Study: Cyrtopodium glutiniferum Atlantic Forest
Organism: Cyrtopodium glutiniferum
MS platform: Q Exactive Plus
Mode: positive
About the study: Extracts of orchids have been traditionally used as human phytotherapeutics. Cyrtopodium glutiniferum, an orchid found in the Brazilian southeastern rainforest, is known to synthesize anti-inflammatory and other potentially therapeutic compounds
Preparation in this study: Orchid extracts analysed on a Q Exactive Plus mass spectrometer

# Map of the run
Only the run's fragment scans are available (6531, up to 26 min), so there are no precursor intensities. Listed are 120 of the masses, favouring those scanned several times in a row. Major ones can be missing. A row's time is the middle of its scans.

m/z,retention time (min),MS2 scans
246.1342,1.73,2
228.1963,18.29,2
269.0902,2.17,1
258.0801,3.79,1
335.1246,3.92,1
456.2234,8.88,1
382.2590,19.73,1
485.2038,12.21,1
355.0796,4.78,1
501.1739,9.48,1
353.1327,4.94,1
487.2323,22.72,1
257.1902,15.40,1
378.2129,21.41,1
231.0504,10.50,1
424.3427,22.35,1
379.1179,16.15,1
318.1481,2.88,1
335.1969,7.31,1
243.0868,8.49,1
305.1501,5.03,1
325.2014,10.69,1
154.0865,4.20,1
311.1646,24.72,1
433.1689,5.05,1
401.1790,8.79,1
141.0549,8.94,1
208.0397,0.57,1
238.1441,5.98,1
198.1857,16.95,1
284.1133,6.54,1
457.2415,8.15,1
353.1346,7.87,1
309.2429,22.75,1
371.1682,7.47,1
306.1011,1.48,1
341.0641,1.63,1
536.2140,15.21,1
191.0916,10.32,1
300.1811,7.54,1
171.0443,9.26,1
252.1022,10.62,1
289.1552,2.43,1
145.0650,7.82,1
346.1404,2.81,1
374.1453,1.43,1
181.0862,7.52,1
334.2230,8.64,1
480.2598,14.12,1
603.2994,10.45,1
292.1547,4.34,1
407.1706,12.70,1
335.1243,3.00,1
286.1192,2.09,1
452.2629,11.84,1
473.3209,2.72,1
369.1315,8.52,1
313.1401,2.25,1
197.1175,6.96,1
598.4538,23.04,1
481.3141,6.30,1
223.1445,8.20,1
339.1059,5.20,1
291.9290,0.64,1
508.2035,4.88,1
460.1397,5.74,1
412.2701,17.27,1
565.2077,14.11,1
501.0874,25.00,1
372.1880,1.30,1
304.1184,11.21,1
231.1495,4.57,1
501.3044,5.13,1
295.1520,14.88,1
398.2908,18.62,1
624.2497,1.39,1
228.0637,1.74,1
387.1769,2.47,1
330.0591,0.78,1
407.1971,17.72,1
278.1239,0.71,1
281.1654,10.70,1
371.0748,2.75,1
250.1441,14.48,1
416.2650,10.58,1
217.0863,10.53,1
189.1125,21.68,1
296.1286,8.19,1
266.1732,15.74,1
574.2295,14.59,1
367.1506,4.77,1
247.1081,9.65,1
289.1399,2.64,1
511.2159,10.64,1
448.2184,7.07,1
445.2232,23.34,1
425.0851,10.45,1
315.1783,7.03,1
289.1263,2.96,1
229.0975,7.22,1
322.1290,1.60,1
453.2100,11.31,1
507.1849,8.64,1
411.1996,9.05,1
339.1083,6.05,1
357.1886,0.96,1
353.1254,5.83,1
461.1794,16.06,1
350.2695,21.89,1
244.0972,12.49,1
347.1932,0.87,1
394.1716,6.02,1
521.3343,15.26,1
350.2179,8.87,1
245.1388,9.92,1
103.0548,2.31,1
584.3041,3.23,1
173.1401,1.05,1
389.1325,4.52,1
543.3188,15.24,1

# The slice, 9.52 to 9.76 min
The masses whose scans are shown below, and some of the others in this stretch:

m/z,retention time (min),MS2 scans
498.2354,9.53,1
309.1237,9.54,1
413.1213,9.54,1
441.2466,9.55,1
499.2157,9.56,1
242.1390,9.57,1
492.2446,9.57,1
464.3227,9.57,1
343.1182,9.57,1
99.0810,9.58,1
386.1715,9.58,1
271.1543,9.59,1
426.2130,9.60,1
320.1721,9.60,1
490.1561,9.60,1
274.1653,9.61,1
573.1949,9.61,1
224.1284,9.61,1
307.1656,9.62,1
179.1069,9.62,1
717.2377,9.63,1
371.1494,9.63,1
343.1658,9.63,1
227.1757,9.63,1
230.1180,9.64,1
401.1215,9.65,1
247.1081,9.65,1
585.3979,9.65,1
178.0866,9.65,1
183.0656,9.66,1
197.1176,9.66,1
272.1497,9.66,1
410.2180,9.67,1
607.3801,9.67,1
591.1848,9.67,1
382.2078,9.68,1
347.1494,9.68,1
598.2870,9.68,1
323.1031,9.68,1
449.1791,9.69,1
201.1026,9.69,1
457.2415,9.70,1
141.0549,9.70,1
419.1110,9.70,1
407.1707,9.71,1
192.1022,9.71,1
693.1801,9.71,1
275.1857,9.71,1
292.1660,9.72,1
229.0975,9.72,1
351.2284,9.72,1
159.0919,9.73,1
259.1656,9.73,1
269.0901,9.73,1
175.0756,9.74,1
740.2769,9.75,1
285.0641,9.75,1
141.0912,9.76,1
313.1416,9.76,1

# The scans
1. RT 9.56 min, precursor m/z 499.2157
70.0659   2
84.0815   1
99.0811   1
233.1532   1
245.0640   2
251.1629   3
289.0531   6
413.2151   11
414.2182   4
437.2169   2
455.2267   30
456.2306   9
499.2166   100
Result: C22H36NaO11+; most likely C22H36O11 as [M+Na]+. No structure assigned. Confidence 0.95.
Peak formulas, by exact mass: 99.0811 C6H11O+; 233.1532 C13H22NaO2+; 245.0640 C8H14NaO7+; 251.1629 C13H24NaO3+; 437.2169 C21H34NaO8+ (CH2O3 lost); 455.2267 C21H36NaO9+ (CO2 lost); 499.2166 C22H36NaO11+ (precursor)

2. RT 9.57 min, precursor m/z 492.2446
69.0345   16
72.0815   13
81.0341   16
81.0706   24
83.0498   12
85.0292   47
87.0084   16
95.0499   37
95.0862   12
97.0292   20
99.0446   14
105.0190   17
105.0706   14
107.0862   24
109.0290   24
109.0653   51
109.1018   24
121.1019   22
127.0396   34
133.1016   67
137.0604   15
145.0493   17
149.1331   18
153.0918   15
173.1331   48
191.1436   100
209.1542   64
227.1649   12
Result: Composition C22H38NO11+; not identified further. Confidence 1.00.
Peak formulas, by exact mass: 69.0345 C4H5O+; 81.0341 C5H5O+; 81.0706 C6H9+; 83.0498 C5H7O+; 85.0292 C4H5O2+; 87.0084 C3H3O3+; 95.0499 C6H7O+; 95.0862 C7H11+; 97.0292 C5H5O2+; 99.0446 C5H7O2+; 105.0190 C3H5O4+; 105.0706 C8H9+; 107.0862 C8H11+; 109.0290 C6H5O2+; 109.0653 C7H9O+; 109.1018 C8H13+; 121.1019 C9H13+; 127.0396 C6H7O3+; 133.1016 C10H13+; 137.0604 C8H9O2+; 145.0493 C6H9O4+; 149.1331 C11H17+; 153.0918 C9H13O2+; 173.1331 C13H17+; 191.1436 C13H19O+; 209.1542 C13H21O2+; 227.1649 C13H23O3+

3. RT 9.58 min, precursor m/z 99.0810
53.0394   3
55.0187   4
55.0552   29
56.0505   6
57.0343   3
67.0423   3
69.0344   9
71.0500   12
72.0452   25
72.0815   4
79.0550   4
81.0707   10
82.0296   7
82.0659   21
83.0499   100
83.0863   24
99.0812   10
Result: C6H11O+; most likely C6H10O as [M+H]+. No structure assigned. Confidence 0.94.
Peak formulas, by exact mass: 55.0552 C4H7+ (C2H4O lost); 69.0344 C4H5O+ (C2H6 lost); 71.0500 C4H7O+ (C2H4 lost); 81.0707 C6H9+ (H2O lost); 83.0499 C5H7O+ (CH4 lost); 99.0812 C6H11O+ (precursor)

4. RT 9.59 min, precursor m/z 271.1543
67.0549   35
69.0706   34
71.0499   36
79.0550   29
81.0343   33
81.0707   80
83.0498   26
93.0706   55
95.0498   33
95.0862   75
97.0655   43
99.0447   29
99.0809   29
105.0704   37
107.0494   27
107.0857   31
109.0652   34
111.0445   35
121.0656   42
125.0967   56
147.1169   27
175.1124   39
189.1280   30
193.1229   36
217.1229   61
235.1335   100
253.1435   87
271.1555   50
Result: Composition C14H23O5+; not identified further. Confidence 0.99.
Peak formulas, by exact mass: 67.0549 C5H7+; 69.0706 C5H9+; 71.0499 C4H7O+; 79.0550 C6H7+; 81.0343 C5H5O+; 81.0707 C6H9+; 83.0498 C5H7O+; 93.0706 C7H9+; 95.0498 C6H7O+; 95.0862 C7H11+; 97.0655 C6H9O+; 99.0447 C5H7O2+; 99.0809 C6H11O+; 105.0704 C8H9+; 107.0494 C7H7O+; 107.0857 C8H11+; 109.0652 C7H9O+; 111.0445 C6H7O2+; 121.0656 C8H9O+; 125.0967 C8H13O+; 147.1169 C11H15+; 175.1124 C12H15O+; 189.1280 C13H17O+; 193.1229 C12H17O2+ (C2H6O3 lost); 217.1229 C14H17O2+ (3 H2O lost); 235.1335 C14H19O3+ (2 H2O lost); 271.1555 C14H23O5+ (precursor)

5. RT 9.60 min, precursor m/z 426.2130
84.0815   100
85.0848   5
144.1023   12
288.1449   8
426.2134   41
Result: C21H32NO8+; most likely C21H31NO8 as [M+H]+. No structure assigned. Confidence 0.91.
Peak formulas, by exact mass: 84.0815 C5H10N+; 144.1023 C7H14NO2+; 288.1449 C13H22NO6+; 426.2134 C21H32NO8+ (precursor)

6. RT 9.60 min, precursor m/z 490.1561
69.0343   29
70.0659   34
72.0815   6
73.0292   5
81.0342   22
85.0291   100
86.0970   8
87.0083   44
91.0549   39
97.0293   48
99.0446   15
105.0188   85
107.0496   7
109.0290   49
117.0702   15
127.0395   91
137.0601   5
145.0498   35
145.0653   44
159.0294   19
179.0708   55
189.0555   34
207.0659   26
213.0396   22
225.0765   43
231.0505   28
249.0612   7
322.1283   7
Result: Composition C20H28NO13+; not identified further. Confidence 0.99.
Peak formulas, by exact mass: 69.0343 C4H5O+; 73.0292 C3H5O2+; 81.0342 C5H5O+; 85.0291 C4H5O2+; 87.0083 C3H3O3+; 91.0549 C7H7+; 97.0293 C5H5O2+; 99.0446 C5H7O2+; 105.0188 C3H5O4+; 107.0496 C7H7O+; 109.0290 C6H5O2+; 117.0702 C9H9+; 127.0395 C6H7O3+; 137.0601 C8H9O2+; 145.0498 C6H9O4+; 145.0653 C10H9O+; 159.0294 C6H7O5+; 179.0708 C10H11O3+; 189.0555 C11H9O3+; 207.0659 C11H11O4+; 213.0396 C9H9O6+; 225.0765 C11H13O5+; 231.0505 C9H11O7+; 249.0612 C9H13O8+

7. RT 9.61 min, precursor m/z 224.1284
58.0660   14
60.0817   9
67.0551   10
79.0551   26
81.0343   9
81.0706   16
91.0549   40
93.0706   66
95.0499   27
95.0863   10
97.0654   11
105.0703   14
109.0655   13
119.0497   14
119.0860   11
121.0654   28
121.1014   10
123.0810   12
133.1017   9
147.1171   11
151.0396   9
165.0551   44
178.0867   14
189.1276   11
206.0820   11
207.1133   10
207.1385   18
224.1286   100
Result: Best ion formula, uncertain: C12H18NO3+. Confidence 0.89.
Peak formulas, by exact mass: 58.0660 C3H8N+; 60.0817 C3H10N+; 67.0551 C5H7+; 79.0551 C6H7+; 81.0343 C5H5O+; 81.0706 C6H9+; 91.0549 C7H7+; 93.0706 C7H9+; 95.0499 C6H7O+; 95.0863 C7H11+; 97.0654 C6H9O+; 105.0703 C8H9+; 109.0655 C7H9O+; 119.0497 C8H7O+; 119.0860 C9H11+; 121.0654 C8H9O+; 121.1014 C9H13+; 123.0810 C8H11O+; 133.1017 C10H13+ (C2H5NO3 lost); 147.1171 C11H15+ (CH3NO3 lost); 151.0396 C8H7O3+ (C4H11N lost); 165.0551 C9H9O3+ (C3H9N lost); 178.0867 C10H12NO2+ (C2H6O lost); 224.1286 C12H18NO3+ (precursor)

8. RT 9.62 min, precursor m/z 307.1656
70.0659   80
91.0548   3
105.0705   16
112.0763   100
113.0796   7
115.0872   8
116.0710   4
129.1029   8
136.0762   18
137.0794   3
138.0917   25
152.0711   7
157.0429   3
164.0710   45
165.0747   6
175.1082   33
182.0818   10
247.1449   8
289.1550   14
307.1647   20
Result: C16H23N2O4+; most likely C16H22N2O4 as [M+H]+. No structure assigned. Confidence 0.94. Likely class: Carboxylic acids and derivatives.
Chance of each structure for C16H22N2O4 [M+H]+: CC(=O)NCCCC(NC(=O)CCc1ccccc1)C(=O)O (in silico) 15%; other 85%
Peak formulas, by exact mass: 70.0659 C4H8N+; 105.0705 C8H9+; 112.0763 C6H10NO+; 115.0872 C5H11N2O+; 116.0710 C5H10NO2+; 129.1029 C6H13N2O+; 136.0762 C8H10NO+; 138.0917 C8H12NO+; 152.0711 C8H10NO2+; 164.0710 C9H10NO2+; 175.1082 C7H15N2O3+; 182.0818 C9H12NO3+; 247.1449 C14H19N2O2+ (C2H4O2 lost); 307.1647 C16H23N2O4+ (precursor)

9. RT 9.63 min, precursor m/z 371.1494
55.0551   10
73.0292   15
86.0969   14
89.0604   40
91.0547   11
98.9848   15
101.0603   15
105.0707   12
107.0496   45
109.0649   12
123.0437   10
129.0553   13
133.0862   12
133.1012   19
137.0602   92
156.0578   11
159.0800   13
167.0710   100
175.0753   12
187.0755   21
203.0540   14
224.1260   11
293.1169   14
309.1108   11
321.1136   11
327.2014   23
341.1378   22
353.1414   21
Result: Fragments with one fitting formula: 133.0862 C6H13O3+, 129.0553 C6H9O3+, 109.0649 C7H9O+, 107.0496 C7H7O+, 105.0707 C8H9+, 101.0603 C5H9O2+, 91.0547 C7H7+, 89.0604 C4H9O2+, 86.0969 C5H12N+, 73.0292 C3H5O2+. Often a marker: 89.0604 (polyethylene glycol unit); isomers are possible.

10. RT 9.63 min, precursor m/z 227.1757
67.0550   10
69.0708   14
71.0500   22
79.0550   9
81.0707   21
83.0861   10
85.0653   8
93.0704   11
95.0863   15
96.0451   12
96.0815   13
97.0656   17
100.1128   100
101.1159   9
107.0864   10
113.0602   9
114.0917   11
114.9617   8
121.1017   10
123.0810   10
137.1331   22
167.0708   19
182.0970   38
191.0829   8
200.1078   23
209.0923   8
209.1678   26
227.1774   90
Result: Best ion formula, uncertain: C12H23N2O2+. Confidence 0.77.
Chance of each structure for C12H22N2O2 [M+H]+: 1,8-diazacyclotetradeca-7,14-diene-7,14-diol, OC1=NCCCCCC(O)=NCCCCC1 29%; 6-(2-hydroxy-cyclopentyl)-7-oxo-heptanamidine, N=C(N)CCCCC(C=O)C1CCCC1O 5%; other 66%
Peak formulas, by exact mass: 67.0550 C5H7+; 69.0708 C5H9+; 71.0500 C4H7O+; 79.0550 C6H7+; 81.0707 C6H9+; 83.0861 C6H11+; 85.0653 C5H9O+; 93.0704 C7H9+; 95.0863 C7H11+; 96.0451 C5H6NO+; 96.0815 C6H10N+; 97.0656 C6H9O+; 100.1128 C6H14N+; 107.0864 C8H11+; 113.0602 C6H9O2+; 114.0917 C6H12NO+; 121.1017 C9H13+; 123.0810 C8H11O+; 137.1331 C10H17+ (C2H6N2O2 lost); 227.1774 C12H23N2O2+ (precursor)

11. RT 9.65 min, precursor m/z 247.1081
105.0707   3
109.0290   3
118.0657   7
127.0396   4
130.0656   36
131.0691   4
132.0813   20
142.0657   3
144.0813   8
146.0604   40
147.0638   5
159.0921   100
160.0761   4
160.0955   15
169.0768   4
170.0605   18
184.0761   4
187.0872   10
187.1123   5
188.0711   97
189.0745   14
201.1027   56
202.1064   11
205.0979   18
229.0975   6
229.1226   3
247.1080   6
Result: [M+H]+ of N-Acetyltryptophan (C13H14N2O3); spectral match. CC(=O)NC(Cc1c[nH]c2ccccc12)C(=O)O.
Peak formulas, by exact mass: 118.0657 C8H8N+ (*c1c[nH]c2ccccc12); 130.0656 C9H8N+ indolylmethyl (quinolinium); 132.0813 C9H10N+ (*Cc1c[nH]c2ccccc12); 142.0657 C10H8N+; 144.0813 C10H10N+; 146.0604 C9H8NO+; 159.0921 C10H11N2+ tryptophan immonium; 160.0761 C10H10NO+ (C3H5NO2 lost); 169.0768 C11H9N2+ (C2H6O3 lost); 170.0605 C11H8NO+ (C2H7NO2 lost); 184.0761 C12H10NO+ (CH5NO2 lost); 187.0872 C11H11N2O+ (C2H4O2 lost); 188.0711 C11H10NO2+ (*C(Cc1c[nH]c2ccccc12)C(=O)O); 201.1027 C12H13N2O+ (CH2O2 lost); 205.0979 C11H13N2O2+ (C2H2O lost); 229.0975 C13H13N2O2+ (H2O lost); 247.1080 C13H15N2O3+ (precursor)

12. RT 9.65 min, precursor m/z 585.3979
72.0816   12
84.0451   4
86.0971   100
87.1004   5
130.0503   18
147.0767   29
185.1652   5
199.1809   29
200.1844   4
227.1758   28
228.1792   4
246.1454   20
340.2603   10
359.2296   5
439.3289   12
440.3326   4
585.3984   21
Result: C28H53N6O7+; most likely C28H52N6O7 as [M+H]+. No structure assigned. Confidence 1.00.
Peak formulas, by exact mass: 72.0816 C4H10N+; 86.0971 C5H12N+; 130.0503 C5H8NO3+; 147.0767 C5H11N2O3+; 185.1652 C10H21N2O+; 199.1809 C11H23N2O+; 227.1758 C12H23N2O2+; 246.1454 C10H20N3O4+; 340.2603 C18H34N3O3+; 359.2296 C16H31N4O5+; 439.3289 C23H43N4O4+; 585.3984 C28H53N6O7+ (precursor)

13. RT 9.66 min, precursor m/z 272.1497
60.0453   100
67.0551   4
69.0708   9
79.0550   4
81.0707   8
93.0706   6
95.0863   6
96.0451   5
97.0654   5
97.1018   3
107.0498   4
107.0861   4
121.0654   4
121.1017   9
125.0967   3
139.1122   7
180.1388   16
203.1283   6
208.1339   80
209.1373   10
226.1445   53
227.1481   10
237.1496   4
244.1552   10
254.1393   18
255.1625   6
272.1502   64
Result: Composition C13H22NO5+; not identified further. Confidence 0.99.
Peak formulas, by exact mass: 60.0453 C2H6NO+; 67.0551 C5H7+; 69.0708 C5H9+; 81.0707 C6H9+; 93.0706 C7H9+; 95.0863 C7H11+; 96.0451 C5H6NO+; 97.0654 C6H9O+; 107.0861 C8H11+; 121.1017 C9H13+; 139.1122 C9H15O+; 180.1388 C11H18NO+ (C2H4O4 lost); 203.1283 C10H19O4+ (C3H3NO lost); 208.1339 C12H18NO2+ (CH2O2 + H2O lost); 226.1445 C12H20NO3+ (CH2O2 lost); 244.1552 C12H22NO4+ (CO lost); 254.1393 C13H20NO4+ (H2O lost); 272.1502 C13H22NO5+ (precursor)

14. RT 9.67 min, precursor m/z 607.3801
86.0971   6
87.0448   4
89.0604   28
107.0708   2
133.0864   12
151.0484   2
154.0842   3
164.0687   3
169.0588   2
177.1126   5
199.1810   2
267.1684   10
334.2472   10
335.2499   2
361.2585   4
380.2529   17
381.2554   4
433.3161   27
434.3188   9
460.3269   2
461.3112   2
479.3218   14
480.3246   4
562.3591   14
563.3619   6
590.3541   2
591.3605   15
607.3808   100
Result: Appears at about the same time as scan 12, and together they fit one molecule, C28H52N6O7, as [M+H]+ there and [M+Na]+ here. That would make the ion C28H52N6NaO7+.
Peak formulas, by exact mass: 86.0971 C5H12N+; 87.0448 C4H7O2+; 107.0708 C4H11O3+; 151.0484 C5H8N2NaO2+; 154.0842 C6H13NNaO2+; 164.0687 C7H11NNaO2+; 169.0588 C5H10N2NaO3+; 199.1810 C11H23N2O+; 562.3591 C27H49N5NaO6+ (CH3NO lost); 590.3541 C28H49N5NaO7+ (NH3 lost); 607.3808 C28H52N6NaO7+ (precursor)

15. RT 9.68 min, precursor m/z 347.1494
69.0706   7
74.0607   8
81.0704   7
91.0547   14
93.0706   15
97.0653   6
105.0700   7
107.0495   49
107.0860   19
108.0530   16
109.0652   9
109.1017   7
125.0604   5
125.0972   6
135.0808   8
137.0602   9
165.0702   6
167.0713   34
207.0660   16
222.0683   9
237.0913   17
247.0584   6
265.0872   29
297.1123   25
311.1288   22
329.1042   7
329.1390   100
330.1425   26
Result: C19H23O6+; most likely C19H22O6 as [M+H]+. No structure assigned. Confidence 0.94.
Peak formulas, by exact mass: 69.0706 C5H9+; 81.0704 C6H9+; 91.0547 C7H7+; 93.0706 C7H9+; 97.0653 C6H9O+; 105.0700 C8H9+; 107.0495 C7H7O+; 107.0860 C8H11+; 109.0652 C7H9O+; 109.1017 C8H13+; 125.0604 C7H9O2+; 125.0972 C8H13O+; 135.0808 C9H11O+; 137.0602 C8H9O2+; 165.0702 C13H9+; 167.0713 C9H11O3+; 207.0660 C11H11O4+; 237.0913 C16H13O2+; 265.0872 C17H13O3+; 311.1288 C19H19O4+ (2 H2O lost)

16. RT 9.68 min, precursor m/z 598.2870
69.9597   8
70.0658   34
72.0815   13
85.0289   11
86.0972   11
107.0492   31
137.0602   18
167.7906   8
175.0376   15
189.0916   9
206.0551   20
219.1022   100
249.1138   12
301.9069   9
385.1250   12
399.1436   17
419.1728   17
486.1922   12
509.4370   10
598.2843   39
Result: Fragments with one fitting formula: 86.0972 C5H12N+, 85.0289 C4H5O2+, 72.0815 C4H10N+, 70.0658 C4H8N+. Often a marker: 70.0658 (proline immonium); isomers are possible.

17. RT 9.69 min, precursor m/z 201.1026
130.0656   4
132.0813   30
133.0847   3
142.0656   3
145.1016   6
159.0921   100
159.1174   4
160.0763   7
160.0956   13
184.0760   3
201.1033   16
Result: Composition C12H13N2O+; not identified further. Confidence 0.99.
Peak formulas, by exact mass: 130.0656 C9H8N+ (C3H5NO lost); 132.0813 C9H10N+ (C3H3NO lost); 145.1016 C11H13+ (CN2O lost); 159.0921 C10H11N2+ (C2H2O lost); 160.0763 C10H10NO+ (C2H3N lost); 201.1033 C12H13N2O+ (precursor)

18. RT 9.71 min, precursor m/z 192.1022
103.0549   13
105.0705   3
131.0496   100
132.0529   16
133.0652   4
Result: Composition C11H14NO2+; not identified further. Confidence 1.00.
Peak formulas, by exact mass: 103.0549 C8H7+ (C3H7NO2 lost); 131.0496 C9H7O+ (C2H7NO lost); 133.0652 C9H9O+ (C2H5NO lost)

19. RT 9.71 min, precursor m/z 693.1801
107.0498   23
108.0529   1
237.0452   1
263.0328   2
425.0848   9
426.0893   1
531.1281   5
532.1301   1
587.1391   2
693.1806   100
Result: Neutral losses: C6H10O5 to 531.1281. Fragments with one fitting formula: 107.0498 C7H7O+.

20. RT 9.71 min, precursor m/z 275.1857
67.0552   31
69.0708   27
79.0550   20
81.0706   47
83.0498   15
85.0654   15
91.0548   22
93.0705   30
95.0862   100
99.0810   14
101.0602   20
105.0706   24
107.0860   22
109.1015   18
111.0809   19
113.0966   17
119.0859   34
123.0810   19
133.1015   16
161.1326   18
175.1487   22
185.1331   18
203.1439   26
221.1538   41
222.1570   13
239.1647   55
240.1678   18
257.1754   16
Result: C14H27O5+; most likely C14H26O5 as [M+H]+. No structure assigned. Confidence 0.87.
Peak formulas, by exact mass: 67.0552 C5H7+; 69.0708 C5H9+; 79.0550 C6H7+; 81.0706 C6H9+; 83.0498 C5H7O+; 85.0654 C5H9O+; 91.0548 C7H7+; 93.0705 C7H9+; 95.0862 C7H11+; 99.0810 C6H11O+; 101.0602 C5H9O2+; 105.0706 C8H9+; 107.0860 C8H11+; 109.1015 C8H13+; 111.0809 C7H11O+; 113.0966 C7H13O+; 119.0859 C9H11+; 123.0810 C8H11O+; 133.1015 C10H13+; 161.1326 C12H17+; 175.1487 C13H19+; 185.1331 C14H17+; 203.1439 C14H19O+; 221.1538 C14H21O2+ (3 H2O lost); 239.1647 C14H23O3+ (2 H2O lost); 257.1754 C14H25O4+ (H2O lost)

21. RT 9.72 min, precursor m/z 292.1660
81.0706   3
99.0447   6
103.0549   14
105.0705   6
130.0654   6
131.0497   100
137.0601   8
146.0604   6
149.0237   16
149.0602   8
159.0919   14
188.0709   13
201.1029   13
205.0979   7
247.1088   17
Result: Neutral losses: C2H7N to 247.1088, C3H9NO2 to 201.1029. Ranked ion formulas (unconfirmed): C15H22N3O3+, score 0.65. Under C15H22N3O3+: fragment formulas: 247.1088 C13H15N2O3+, 205.0979 C11H13N2O2+, 201.1029 C12H13N2O+, 188.0709 C11H10NO2+, 159.0919 C10H11N2+, 149.0602 C9H9O2+, 149.0237 C8H5O3+, 146.0604 C9H8NO+, 137.0601 C8H9O2+, 131.0497 C9H7O+, 130.0654 C9H8N+, 105.0705 C8H9+, 103.0549 C8H7+, 99.0447 C5H7O2+.

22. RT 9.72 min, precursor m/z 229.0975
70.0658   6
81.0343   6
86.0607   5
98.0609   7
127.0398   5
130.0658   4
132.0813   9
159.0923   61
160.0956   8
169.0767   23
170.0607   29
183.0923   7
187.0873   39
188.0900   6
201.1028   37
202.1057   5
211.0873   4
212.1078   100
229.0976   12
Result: Appears at about the same time as scan 11, and the two masses fit one molecule, C13H14N2O3, as [M+H]+ there and [M+H-H2O]+ here. The ion is then C13H13N2O2+.
Chance of each structure for C13H14N2O3 [M+H-H2O]+: N-Acetyltryptophan, CC(=O)NC(Cc1c[nH]c2ccccc12)C(=O)O 24%; other 76%
Peak formulas, by exact mass: 70.0658 C4H8N+; 81.0343 C5H5O+; 86.0607 C4H8NO+; 98.0609 C5H8NO+; 130.0658 C9H8N+ (C4H5NO2 lost); 132.0813 C9H10N+ (C4H3NO2 lost); 159.0923 C10H11N2+ (C3H2O2 lost); 169.0767 C11H9N2+ (C2H4O2 lost); 170.0607 C11H8NO+ (C2H5NO lost); 183.0923 C12H11N2+ (CH2O2 lost); 187.0873 C11H11N2O+ (C2H2O lost); 201.1028 C12H13N2O+ (CO lost); 211.0873 C13H11N2O+ (H2O lost); 229.0976 C13H13N2O2+ (precursor)

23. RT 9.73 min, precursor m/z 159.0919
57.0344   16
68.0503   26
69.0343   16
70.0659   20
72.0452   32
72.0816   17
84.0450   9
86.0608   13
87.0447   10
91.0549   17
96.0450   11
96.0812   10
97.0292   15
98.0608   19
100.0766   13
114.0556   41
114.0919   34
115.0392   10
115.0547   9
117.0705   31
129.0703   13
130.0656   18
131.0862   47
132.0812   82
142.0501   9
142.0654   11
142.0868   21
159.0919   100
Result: C10H11N2+; most likely C10H10N2 as [M+H]+. No structure assigned.

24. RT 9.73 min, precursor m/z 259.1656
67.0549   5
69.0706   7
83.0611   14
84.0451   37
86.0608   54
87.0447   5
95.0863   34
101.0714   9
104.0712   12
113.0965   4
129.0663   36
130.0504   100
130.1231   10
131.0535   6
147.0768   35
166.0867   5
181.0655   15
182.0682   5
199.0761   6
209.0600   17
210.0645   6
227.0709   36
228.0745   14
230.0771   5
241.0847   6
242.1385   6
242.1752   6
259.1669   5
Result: [M+H]+ of C12H22N2O4; probably Gln-C7:0, CCCCCCC(=O)NC(CCC(N)=O)C(=O)O or a near isomer. Confidence 0.76.
Chance of each structure for C12H22N2O4 [M+H]+: 4-methylhexanoylglutamine, CCC(C)CCC(=O)NC(CCC(N)=O)C(=O)O 5%; Gln-C7:0, CCCCCCC(=O)NC(CCC(N)=O)C(=O)O 5%; other 90%
Peak formulas, by exact mass: 67.0549 C5H7+; 69.0706 C5H9+; 83.0611 C4H7N2+; 84.0451 C4H6NO+; 86.0608 C4H8NO+; 87.0447 C4H7O2+; 95.0863 C7H11+; 101.0714 C4H9N2O+; 104.0712 C4H10NO2+; 113.0965 C7H13O+; 129.0663 C5H9N2O2+; 130.0504 C5H8NO3+; 130.1231 C7H16NO+; 147.0768 C5H11N2O3+; 166.0867 C9H12NO2+; 259.1669 C12H23N2O4+ (precursor)

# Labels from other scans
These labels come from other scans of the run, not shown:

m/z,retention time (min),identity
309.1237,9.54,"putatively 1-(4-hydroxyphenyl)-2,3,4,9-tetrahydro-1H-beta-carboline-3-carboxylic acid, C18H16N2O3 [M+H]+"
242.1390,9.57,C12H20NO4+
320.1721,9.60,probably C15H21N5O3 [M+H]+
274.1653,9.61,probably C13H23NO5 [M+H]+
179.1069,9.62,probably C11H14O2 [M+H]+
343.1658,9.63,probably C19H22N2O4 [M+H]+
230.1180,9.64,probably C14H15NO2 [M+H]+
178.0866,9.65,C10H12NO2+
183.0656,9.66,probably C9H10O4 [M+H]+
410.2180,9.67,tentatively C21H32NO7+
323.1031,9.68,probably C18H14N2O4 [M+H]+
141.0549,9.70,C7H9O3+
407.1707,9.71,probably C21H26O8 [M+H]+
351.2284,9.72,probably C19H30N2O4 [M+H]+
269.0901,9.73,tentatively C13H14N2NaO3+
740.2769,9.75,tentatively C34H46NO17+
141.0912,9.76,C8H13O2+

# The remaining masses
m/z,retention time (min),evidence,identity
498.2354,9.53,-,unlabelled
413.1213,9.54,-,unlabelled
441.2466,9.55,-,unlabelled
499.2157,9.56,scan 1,probably C22H36O11 [M+Na]+
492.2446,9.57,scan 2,C22H38NO11+
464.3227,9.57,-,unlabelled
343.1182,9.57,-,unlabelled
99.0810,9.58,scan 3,probably C6H10O [M+H]+
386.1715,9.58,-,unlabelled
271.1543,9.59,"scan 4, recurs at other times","C14H23O5+ (perhaps background, or a peak's tail)"
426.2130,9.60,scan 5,probably C21H31NO8 [M+H]+
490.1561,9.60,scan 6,C20H28NO13+
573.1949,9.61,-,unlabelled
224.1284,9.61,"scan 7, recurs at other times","tentatively C12H18NO3+ (perhaps background, or a peak's tail)"
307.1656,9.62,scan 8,probably C16H22N2O4 [M+H]+
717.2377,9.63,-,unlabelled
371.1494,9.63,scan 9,unlabelled
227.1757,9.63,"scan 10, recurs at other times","tentatively C12H23N2O2+ (perhaps background, or a peak's tail)"
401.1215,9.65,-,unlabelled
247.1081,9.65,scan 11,"putatively N-Acetyltryptophan, C13H14N2O3 [M+H]+"
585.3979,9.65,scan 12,probably C28H52N6O7 [M+H]+
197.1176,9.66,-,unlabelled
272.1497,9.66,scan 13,C13H22NO5+
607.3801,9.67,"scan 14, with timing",probably [M+Na]+ of the molecule that gives 585.3979 (C28H52N6O7)
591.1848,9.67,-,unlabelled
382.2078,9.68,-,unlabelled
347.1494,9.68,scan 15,probably C19H22O6 [M+H]+
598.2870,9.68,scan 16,unlabelled
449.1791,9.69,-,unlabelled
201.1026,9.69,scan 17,C12H13N2O+
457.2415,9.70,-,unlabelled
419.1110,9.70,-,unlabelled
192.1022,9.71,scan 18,C11H14NO2+
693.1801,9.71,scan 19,unlabelled
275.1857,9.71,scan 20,probably C14H26O5 [M+H]+
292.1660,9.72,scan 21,unlabelled
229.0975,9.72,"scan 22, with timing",probably [M+H-H2O]+ of the molecule that gives 247.1081 (putatively N-Acetyltryptophan)
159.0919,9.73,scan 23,probably C10H10N2 [M+H]+
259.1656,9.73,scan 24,"likely Gln-C7:0 or an isomer, C12H22N2O4 [M+H]+"
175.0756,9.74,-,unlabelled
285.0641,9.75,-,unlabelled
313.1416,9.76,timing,probably [M+K]+ of the molecule that gives 275.1857 (C14H26O5)

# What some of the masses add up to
- At 9.65 min, 2 masses probably come from one molecule, putatively N-Acetyltryptophan (C13H14N2O3): 247.1081 [M+H]+ and 229.0975 [M+H-H2O]+.
- At 9.65 min, 2 masses probably come from one molecule, C28H52N6O7: 585.3979 [M+H]+ and 607.3801 [M+Na]+.
- At 9.71 min, 2 masses probably come from one molecule, C14H26O5: 275.1857 [M+H]+ and 313.1416 [M+K]+.